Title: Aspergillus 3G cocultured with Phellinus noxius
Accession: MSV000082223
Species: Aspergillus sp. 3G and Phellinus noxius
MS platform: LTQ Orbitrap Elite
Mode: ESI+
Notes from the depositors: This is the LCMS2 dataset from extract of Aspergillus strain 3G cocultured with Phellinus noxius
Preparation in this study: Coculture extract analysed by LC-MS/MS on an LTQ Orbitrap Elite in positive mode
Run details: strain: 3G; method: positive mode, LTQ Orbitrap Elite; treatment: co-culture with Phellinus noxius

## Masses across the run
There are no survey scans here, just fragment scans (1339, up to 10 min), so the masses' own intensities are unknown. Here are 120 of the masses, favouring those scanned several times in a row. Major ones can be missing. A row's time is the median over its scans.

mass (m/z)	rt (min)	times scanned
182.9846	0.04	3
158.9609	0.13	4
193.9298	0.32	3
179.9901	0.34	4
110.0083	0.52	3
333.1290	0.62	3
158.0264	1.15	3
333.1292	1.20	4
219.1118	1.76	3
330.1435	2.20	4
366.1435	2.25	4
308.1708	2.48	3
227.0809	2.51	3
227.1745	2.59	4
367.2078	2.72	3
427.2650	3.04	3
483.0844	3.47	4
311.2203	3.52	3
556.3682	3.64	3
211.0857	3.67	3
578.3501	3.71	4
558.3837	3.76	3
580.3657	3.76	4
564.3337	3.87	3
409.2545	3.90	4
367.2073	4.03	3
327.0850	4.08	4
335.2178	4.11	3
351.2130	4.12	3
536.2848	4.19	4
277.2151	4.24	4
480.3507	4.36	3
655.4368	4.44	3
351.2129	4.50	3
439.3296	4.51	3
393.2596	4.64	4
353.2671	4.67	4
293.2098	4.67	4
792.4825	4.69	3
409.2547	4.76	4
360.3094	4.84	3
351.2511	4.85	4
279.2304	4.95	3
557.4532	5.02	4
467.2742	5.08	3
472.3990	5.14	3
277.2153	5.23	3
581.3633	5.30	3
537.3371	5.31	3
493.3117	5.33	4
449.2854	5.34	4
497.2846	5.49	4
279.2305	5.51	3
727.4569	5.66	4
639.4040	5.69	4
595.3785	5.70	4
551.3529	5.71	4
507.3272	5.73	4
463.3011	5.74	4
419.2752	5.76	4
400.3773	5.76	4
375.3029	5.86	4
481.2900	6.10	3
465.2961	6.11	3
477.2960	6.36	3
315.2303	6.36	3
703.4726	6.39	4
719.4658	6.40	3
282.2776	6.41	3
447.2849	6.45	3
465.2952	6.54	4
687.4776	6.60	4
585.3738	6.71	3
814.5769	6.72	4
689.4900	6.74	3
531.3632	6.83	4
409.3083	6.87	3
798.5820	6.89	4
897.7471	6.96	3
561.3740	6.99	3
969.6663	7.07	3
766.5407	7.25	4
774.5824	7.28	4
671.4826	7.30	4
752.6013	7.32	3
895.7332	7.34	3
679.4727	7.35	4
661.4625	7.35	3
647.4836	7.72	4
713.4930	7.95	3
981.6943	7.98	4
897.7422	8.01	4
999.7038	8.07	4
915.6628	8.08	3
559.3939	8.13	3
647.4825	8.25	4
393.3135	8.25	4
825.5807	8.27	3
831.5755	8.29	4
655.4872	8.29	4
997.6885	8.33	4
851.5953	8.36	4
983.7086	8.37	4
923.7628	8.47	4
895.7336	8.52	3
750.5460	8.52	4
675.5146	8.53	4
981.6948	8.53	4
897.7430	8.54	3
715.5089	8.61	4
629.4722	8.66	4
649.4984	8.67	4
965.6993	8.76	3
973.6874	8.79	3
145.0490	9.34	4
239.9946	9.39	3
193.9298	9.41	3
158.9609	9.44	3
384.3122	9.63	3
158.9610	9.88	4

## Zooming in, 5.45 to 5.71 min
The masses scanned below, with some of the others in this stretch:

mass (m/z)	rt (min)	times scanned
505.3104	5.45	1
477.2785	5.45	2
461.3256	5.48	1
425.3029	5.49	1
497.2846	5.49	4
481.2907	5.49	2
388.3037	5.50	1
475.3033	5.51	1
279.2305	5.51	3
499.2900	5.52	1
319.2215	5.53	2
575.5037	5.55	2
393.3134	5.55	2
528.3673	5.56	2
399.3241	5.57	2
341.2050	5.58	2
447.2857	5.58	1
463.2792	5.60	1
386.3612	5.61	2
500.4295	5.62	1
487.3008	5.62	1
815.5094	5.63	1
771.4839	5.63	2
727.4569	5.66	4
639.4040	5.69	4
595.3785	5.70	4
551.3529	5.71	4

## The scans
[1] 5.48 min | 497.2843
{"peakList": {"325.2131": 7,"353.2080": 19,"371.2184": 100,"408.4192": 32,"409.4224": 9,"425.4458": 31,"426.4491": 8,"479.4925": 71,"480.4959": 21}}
Ion C28H42NaO6+, likely [M+Na]+ of C28H42O6; structure open. Much of the strong signal is not assigned to this ion.

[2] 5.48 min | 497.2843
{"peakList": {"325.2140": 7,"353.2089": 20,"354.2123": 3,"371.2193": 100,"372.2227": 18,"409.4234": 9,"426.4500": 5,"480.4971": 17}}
Ion C28H42NaO6+, likely [M+Na]+ of C28H42O6; structure open. Estimated probability 0.83. Class: Prenol lipids.
Assigned peaks: m/z 325.2140 C20H30NaO2+ (loss of C8H12O4); m/z 353.2089 C21H30NaO3+ (loss of C7H12O3); m/z 371.2193 C21H32NaO4+ (loss of C7H10O2)

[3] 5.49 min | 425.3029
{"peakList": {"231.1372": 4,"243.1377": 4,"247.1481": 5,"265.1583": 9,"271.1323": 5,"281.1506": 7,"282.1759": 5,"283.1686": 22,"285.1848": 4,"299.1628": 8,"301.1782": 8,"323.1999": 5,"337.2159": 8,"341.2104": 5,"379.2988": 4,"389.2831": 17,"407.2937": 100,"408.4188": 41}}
Composition C28H41O3+; not identified further. Estimated probability 0.98.
Assigned peaks: m/z 231.1372 C15H19O2+ (loss of C13H22O); m/z 265.1583 C19H21O+ (loss of C9H20O2); m/z 271.1323 C17H19O3+ (loss of C11H22); m/z 283.1686 C19H23O2+ (loss of C9H18O); m/z 285.1848 C19H25O2+ (loss of C9H16O); m/z 299.1628 C19H23O3+ (loss of C9H18); m/z 323.1999 C22H27O2+ (loss of C6H14O); m/z 337.2159 C23H29O2+ (loss of C5H12O); m/z 341.2104 C22H29O3+ (loss of C6H12); m/z 379.2988 C27H39O+ (loss of CH2O2); m/z 389.2831 C28H37O+ (loss of 2 H2O); m/z 407.2937 C28H39O2+ (loss of H2O)

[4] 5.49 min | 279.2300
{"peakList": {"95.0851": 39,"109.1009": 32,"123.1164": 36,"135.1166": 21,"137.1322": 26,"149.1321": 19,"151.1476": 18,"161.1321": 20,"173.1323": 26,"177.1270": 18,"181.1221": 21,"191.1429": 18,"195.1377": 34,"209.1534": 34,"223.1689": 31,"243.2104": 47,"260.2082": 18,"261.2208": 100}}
Composition C18H31O2+; not identified further. Estimated probability 1.00.
Assigned peaks: m/z 95.0851 C7H11+ (loss of C11H20O2); m/z 109.1009 C8H13+ (loss of C10H18O2); m/z 123.1164 C9H15+ (loss of C9H16O2); m/z 135.1166 C10H15+ (loss of C8H16O2); m/z 137.1322 C10H17+ (loss of C8H14O2); m/z 149.1321 C11H17+ (loss of C7H14O2); m/z 151.1476 C11H19+ (loss of C7H12O2); m/z 161.1321 C12H17+ (loss of C6H14O2); m/z 177.1270 C12H17O+ (loss of C6H14O); m/z 181.1221 C11H17O2+ (loss of C7H14); m/z 191.1429 C13H19O+ (loss of C5H12O); m/z 195.1377 C12H19O2+ (loss of C6H12); m/z 209.1534 C13H21O2+ (loss of C5H10); m/z 223.1689 C14H23O2+ (loss of C4H8); m/z 243.2104 C18H27+ (loss of 2 H2O); m/z 261.2208 C18H29O+ (loss of H2O)

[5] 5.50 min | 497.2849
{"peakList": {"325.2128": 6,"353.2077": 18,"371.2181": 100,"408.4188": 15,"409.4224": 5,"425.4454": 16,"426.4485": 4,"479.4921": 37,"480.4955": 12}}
Ion C28H42NaO6+, likely [M+Na]+ of C28H42O6; structure open. Estimated probability 0.71. Class: Prenol lipids.
Assigned peaks: m/z 325.2128 C20H30NaO2+ (loss of C8H12O4); m/z 353.2077 C21H30NaO3+ (loss of C7H12O3); m/z 371.2181 C21H32NaO4+ (loss of C7H10O2)

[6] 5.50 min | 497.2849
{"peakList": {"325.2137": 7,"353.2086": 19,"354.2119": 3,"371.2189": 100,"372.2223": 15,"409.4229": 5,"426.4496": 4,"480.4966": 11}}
Ion C28H42NaO6+, likely [M+Na]+ of C28H42O6; structure open. Estimated probability 0.84. Class: Prenol lipids.
Assigned peaks: m/z 325.2137 C20H30NaO2+ (loss of C8H12O4); m/z 353.2086 C21H30NaO3+ (loss of C7H12O3); m/z 371.2189 C21H32NaO4+ (loss of C7H10O2)

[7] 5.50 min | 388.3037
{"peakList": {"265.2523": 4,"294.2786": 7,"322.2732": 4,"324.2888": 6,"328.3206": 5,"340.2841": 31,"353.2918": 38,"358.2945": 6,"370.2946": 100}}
Composition C21H42NO5+; not identified further. Estimated probability 0.94.
Assigned peaks: m/z 265.2523 C18H33O+ (loss of C3H9NO4); m/z 294.2786 C19H36NO+ (loss of C2H6O4); m/z 322.2732 C20H36NO2+; m/z 324.2888 C20H38NO2+ (loss of CH2O2 + H2O); m/z 340.2841 C20H38NO3+ (loss of CH4O2); m/z 358.2945 C20H40NO4+ (loss of CH2O); m/z 370.2946 C21H40NO4+ (loss of H2O)

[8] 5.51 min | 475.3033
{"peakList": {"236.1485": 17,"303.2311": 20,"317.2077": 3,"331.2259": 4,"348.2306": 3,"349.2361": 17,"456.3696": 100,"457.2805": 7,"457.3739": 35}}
Elutes with scan 1, and together they fit one molecule, C28H42O6, as [M+Na]+ there and [M+H]+ here. So this ion is probably C28H43O6+.

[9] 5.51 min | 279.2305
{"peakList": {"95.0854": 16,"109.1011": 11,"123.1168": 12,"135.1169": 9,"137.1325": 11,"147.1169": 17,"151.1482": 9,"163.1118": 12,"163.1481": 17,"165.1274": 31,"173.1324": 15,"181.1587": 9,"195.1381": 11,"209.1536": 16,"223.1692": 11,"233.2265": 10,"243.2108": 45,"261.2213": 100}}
Ion formula probably C18H31O2+. Estimated probability 0.80.
Assigned peaks: m/z 95.0854 C7H11+ (loss of C11H20O2); m/z 109.1011 C8H13+ (loss of C10H18O2); m/z 123.1168 C9H15+ (loss of C9H16O2); m/z 135.1169 C10H15+ (loss of C8H16O2); m/z 137.1325 C10H17+ (loss of C8H14O2); m/z 147.1169 C11H15+ (loss of C7H16O2); m/z 151.1482 C11H19+ (loss of C7H12O2); m/z 163.1118 C11H15O+ (loss of C7H16O); m/z 163.1481 C12H19+ (loss of C6H12O2); m/z 165.1274 C11H17O+ (loss of C7H14O); m/z 181.1587 C12H21O+ (loss of C6H10O); m/z 195.1381 C12H19O2+ (loss of C6H12); m/z 209.1536 C13H21O2+ (loss of C5H10); m/z 223.1692 C14H23O2+ (loss of C4H8); m/z 233.2265 C17H29+ (loss of CH2O2); m/z 243.2108 C18H27+ (loss of 2 H2O); m/z 261.2213 C18H29O+ (loss of H2O)

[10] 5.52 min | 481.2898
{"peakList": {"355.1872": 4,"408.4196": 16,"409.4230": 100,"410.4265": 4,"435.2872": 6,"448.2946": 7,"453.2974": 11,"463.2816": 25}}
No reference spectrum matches. Formula: undetermined. Mass differences fit H2O to 463.2816, CO to 453.2974.

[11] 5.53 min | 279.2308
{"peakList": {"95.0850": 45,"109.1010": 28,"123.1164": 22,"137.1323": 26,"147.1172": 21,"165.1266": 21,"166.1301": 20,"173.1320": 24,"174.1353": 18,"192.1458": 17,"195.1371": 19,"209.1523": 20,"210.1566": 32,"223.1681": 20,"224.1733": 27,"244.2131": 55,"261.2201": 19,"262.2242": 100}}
Composition C18H31O2+; not identified further. Much of the strong signal is not assigned to this ion.

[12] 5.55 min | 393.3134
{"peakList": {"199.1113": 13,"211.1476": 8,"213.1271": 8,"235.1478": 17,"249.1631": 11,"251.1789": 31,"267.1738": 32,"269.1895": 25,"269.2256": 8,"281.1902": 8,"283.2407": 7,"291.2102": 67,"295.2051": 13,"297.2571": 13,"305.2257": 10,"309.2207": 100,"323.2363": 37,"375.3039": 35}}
Composition C28H41O+; not identified further. Estimated probability 0.99. Class: Steroids and steroid derivatives.
Assigned peaks: m/z 199.1113 C14H15O+ (loss of C14H26); m/z 211.1476 C16H19+ (loss of C12H22O); m/z 213.1271 C15H17O+ (loss of C13H24); m/z 235.1478 C18H19+ (loss of C10H22O); m/z 249.1631 C19H21+ (loss of C9H20O); m/z 251.1789 C19H23+ (loss of C9H18O); m/z 267.1738 C19H23O+ (loss of C9H18); m/z 269.1895 C19H25O+ (loss of C9H16); m/z 269.2256 C20H29+ (loss of C8H12O); m/z 281.1902 C20H25O+ (loss of C8H16); m/z 283.2407 C21H31+ (loss of C7H10O); m/z 291.2102 C22H27+ (loss of C6H14O); m/z 295.2051 C21H27O+ (loss of C7H14); m/z 297.2571 C22H33+ (loss of C6H8O); m/z 305.2257 C23H29+ (loss of C5H12O); m/z 309.2207 C22H29O+ (loss of C6H12); m/z 323.2363 C23H31O+ (loss of C5H10); m/z 375.3039 C28H39+ (loss of H2O)

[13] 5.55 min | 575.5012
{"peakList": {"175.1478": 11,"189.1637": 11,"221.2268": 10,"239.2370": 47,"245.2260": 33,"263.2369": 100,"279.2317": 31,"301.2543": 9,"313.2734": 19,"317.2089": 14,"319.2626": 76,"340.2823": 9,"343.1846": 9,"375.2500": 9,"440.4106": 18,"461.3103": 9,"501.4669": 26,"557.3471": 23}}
Ion formula probably C37H67O4+.
Assigned peaks: m/z 175.1478 C13H19+; m/z 189.1637 C14H21+; m/z 221.2268 C16H29+; m/z 239.2370 C16H31O+; m/z 245.2260 C18H29+; m/z 263.2369 C18H31O+; m/z 279.2317 C18H31O2+; m/z 313.2734 C19H37O3+; m/z 319.2626 C21H35O2+; m/z 501.4669 C34H61O2+ (loss of C3H6O2)

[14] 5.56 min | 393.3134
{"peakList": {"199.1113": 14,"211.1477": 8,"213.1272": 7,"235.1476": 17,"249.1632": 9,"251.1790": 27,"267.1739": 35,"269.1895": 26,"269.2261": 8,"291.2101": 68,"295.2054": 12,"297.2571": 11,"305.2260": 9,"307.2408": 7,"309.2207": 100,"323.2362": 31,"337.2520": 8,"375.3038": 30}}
Composition C28H41O+; not identified further. Estimated probability 0.99. Class: Steroids and steroid derivatives.
Assigned peaks: m/z 199.1113 C14H15O+ (loss of C14H26); m/z 211.1477 C16H19+ (loss of C12H22O); m/z 213.1272 C15H17O+ (loss of C13H24); m/z 235.1476 C18H19+ (loss of C10H22O); m/z 249.1632 C19H21+ (loss of C9H20O); m/z 251.1790 C19H23+ (loss of C9H18O); m/z 267.1739 C19H23O+ (loss of C9H18); m/z 269.1895 C19H25O+ (loss of C9H16); m/z 269.2261 C20H29+ (loss of C8H12O); m/z 291.2101 C22H27+ (loss of C6H14O); m/z 295.2054 C21H27O+ (loss of C7H14); m/z 297.2571 C22H33+ (loss of C6H8O); m/z 305.2260 C23H29+ (loss of C5H12O); m/z 307.2408 C23H31+ (loss of C5H10O); m/z 309.2207 C22H29O+ (loss of C6H12); m/z 323.2362 C23H31O+ (loss of C5H10); m/z 337.2520 C24H33O+ (loss of C4H8); m/z 375.3038 C28H39+ (loss of H2O)

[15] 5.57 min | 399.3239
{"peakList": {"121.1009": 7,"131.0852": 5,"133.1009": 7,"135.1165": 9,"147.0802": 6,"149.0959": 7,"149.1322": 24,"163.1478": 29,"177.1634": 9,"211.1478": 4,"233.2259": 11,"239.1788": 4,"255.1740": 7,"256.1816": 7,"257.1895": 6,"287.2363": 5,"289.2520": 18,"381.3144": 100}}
Composition C27H43O2+; not identified further. Estimated probability 1.00.
Assigned peaks: m/z 121.1009 C9H13+; m/z 131.0852 C10H11+; m/z 133.1009 C10H13+; m/z 135.1165 C10H15+; m/z 147.0802 C10H11O+; m/z 149.0959 C10H13O+; m/z 149.1322 C11H17+; m/z 163.1478 C12H19+; m/z 177.1634 C13H21+; m/z 211.1478 C16H19+ (loss of C11H24O2); m/z 233.2259 C17H29+ (loss of C10H14O2); m/z 239.1788 C18H23+ (loss of C9H20O2); m/z 255.1740 C18H23O+ (loss of C9H20O); m/z 257.1895 C18H25O+ (loss of C9H18O); m/z 287.2363 C20H31O+ (loss of C7H12O); m/z 289.2520 C20H33O+ (loss of C7H10O); m/z 381.3144 C27H41O+ (loss of H2O)

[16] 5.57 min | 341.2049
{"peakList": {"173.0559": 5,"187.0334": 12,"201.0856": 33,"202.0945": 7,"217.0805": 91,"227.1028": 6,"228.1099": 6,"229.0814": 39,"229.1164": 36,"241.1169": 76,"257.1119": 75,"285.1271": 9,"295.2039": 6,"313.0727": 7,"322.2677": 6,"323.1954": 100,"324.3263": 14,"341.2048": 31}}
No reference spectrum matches. Formula: undetermined. Mass differences fit H2O to 323.1954.

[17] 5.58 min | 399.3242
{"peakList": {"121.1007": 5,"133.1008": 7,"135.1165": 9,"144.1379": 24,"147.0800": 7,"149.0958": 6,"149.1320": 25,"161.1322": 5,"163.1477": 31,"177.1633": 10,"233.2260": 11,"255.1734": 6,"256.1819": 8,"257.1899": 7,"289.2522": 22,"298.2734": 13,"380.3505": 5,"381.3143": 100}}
Ion formula probably C27H43O2+. Estimated probability 0.87.
Assigned peaks: m/z 121.1007 C9H13+; m/z 133.1008 C10H13+; m/z 135.1165 C10H15+; m/z 147.0800 C10H11O+; m/z 149.0958 C10H13O+; m/z 149.1320 C11H17+; m/z 161.1322 C12H17+; m/z 163.1477 C12H19+; m/z 177.1633 C13H21+; m/z 233.2260 C17H29+ (loss of C10H14O2); m/z 255.1734 C18H23O+ (loss of C9H20O); m/z 257.1899 C18H25O+ (loss of C9H18O); m/z 289.2522 C20H33O+ (loss of C7H10O); m/z 381.3143 C27H41O+ (loss of H2O)

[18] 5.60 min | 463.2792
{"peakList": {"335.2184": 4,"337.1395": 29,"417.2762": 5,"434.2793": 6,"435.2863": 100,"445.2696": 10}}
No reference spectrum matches. Candidate ion formulas, none certain: C28H40NaO4+, score 0.28. Mass differences fit H2O to 445.2696, CO to 435.2863.

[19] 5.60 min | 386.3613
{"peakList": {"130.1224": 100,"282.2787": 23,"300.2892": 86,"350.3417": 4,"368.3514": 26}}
Ion C23H48NO3+, likely [M+H]+ of C23H47NO3; structure open. Estimated probability 0.72.
Assigned peaks: m/z 130.1224 C7H16NO+; m/z 282.2787 C18H36NO+ (loss of C5H12O2); m/z 300.2892 C18H38NO2+ (loss of C5H10O); m/z 350.3417 C23H44NO+ (loss of 2 H2O); m/z 368.3514 C23H46NO2+ (loss of H2O)

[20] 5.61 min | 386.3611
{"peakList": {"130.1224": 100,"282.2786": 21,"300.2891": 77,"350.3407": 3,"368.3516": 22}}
Ion C23H48NO3+, likely [M+H]+ of C23H47NO3; structure open. Estimated probability 0.72.
Assigned peaks: m/z 130.1224 C7H16NO+; m/z 282.2786 C18H36NO+ (loss of C5H12O2); m/z 300.2891 C18H38NO2+ (loss of C5H10O); m/z 368.3516 C23H46NO2+ (loss of H2O)

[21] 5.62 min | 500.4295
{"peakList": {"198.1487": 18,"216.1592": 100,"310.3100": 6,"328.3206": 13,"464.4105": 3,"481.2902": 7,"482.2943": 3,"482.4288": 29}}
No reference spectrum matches. Candidate ion formulas, none certain: C29H58NO5+, score 0.56. If C29H58NO5+: assigned ions: 328.3206 C20H42NO2+, 310.3100 C20H40NO+, 216.1592 C11H22NO3+, 198.1487 C11H20NO2+.

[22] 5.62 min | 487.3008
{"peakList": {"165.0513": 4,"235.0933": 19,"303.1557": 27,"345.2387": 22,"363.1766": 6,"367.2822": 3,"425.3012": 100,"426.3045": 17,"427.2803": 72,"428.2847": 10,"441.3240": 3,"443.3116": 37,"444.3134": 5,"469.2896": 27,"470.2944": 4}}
Ion formula probably C27H44NaO6+. Estimated probability 0.83.
Assigned peaks: m/z 235.0933 C11H16NaO4+; m/z 303.1557 C16H24NaO4+ (loss of C11H20O2); m/z 345.2387 C20H34NaO3+ (loss of C7H10O3); m/z 363.1766 C18H28NaO6+ (loss of C9H16); m/z 425.3012 C26H42NaO3+ (loss of CH2O3); m/z 427.2803 C25H40NaO4+ (loss of C2H4O2); m/z 443.3116 C26H44NaO4+ (loss of CO2)

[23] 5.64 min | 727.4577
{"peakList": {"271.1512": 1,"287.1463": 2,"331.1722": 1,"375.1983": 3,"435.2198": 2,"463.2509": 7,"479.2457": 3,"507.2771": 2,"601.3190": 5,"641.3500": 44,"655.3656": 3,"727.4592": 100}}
Ion formula probably C39H67O12+. Estimated probability 0.58.
Assigned peaks: m/z 601.3190 C30H49O12+ (loss of C9H18); m/z 641.3500 C33H53O12+ (loss of C6H14); m/z 655.3656 C34H55O12+ (loss of C5H12); m/z 727.4592 C39H67O12+ precursor

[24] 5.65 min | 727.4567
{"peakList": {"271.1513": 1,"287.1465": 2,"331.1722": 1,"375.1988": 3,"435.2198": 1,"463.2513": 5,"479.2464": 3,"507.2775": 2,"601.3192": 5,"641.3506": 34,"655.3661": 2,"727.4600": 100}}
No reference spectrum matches. Candidate ion formulas, none certain: C37H68NaO12+, score 0.31.

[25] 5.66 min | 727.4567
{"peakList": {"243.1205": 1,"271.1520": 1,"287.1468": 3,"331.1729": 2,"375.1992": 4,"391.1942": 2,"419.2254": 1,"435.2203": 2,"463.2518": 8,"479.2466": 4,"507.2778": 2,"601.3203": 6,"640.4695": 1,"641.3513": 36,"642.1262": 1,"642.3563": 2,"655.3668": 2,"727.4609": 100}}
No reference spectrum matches. Candidate ion formulas, none certain: C37H68NaO12+, score 0.13.

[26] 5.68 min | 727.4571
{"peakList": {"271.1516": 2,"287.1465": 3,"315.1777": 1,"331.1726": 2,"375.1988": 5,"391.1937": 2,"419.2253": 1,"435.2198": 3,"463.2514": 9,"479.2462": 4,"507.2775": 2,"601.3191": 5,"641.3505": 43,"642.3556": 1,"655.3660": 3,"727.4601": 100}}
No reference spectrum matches. Candidate ion formulas, none certain: C37H68NaO12+, score 0.09.

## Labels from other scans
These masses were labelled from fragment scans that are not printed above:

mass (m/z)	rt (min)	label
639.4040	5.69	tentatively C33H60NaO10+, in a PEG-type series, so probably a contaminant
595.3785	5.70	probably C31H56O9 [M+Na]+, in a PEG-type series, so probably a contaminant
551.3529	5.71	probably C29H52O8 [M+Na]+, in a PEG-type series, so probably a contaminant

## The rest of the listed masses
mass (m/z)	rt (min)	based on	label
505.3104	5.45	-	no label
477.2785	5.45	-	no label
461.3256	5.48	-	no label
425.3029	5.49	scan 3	C28H41O3+
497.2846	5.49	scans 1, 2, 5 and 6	probably C28H42O6 [M+Na]+ (the spectrum may be mixed)
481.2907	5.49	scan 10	no label
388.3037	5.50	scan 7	C21H42NO5+
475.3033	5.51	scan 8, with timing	probably [M+H]+ of the molecule that gives 497.2846 (C28H42O6)
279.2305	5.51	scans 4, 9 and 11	C18H31O2+
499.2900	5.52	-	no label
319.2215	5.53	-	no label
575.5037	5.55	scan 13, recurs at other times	tentatively C37H67O4+ (perhaps background, or a peak's tail)
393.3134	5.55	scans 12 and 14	C28H41O+
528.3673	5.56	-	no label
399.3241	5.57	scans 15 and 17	C27H43O2+
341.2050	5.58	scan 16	no label
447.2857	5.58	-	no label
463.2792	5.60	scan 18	no label
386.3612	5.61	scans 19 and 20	probably C23H47NO3 [M+H]+
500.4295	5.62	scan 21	no label
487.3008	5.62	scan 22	tentatively C27H44NaO6+
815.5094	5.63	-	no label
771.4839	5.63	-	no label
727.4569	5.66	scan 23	tentatively C39H67O12+

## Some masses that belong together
- At 5.49 min, 2 masses probably come from one molecule, C28H42O6: 497.2846 [M+Na]+ and 475.3033 [M+H]+.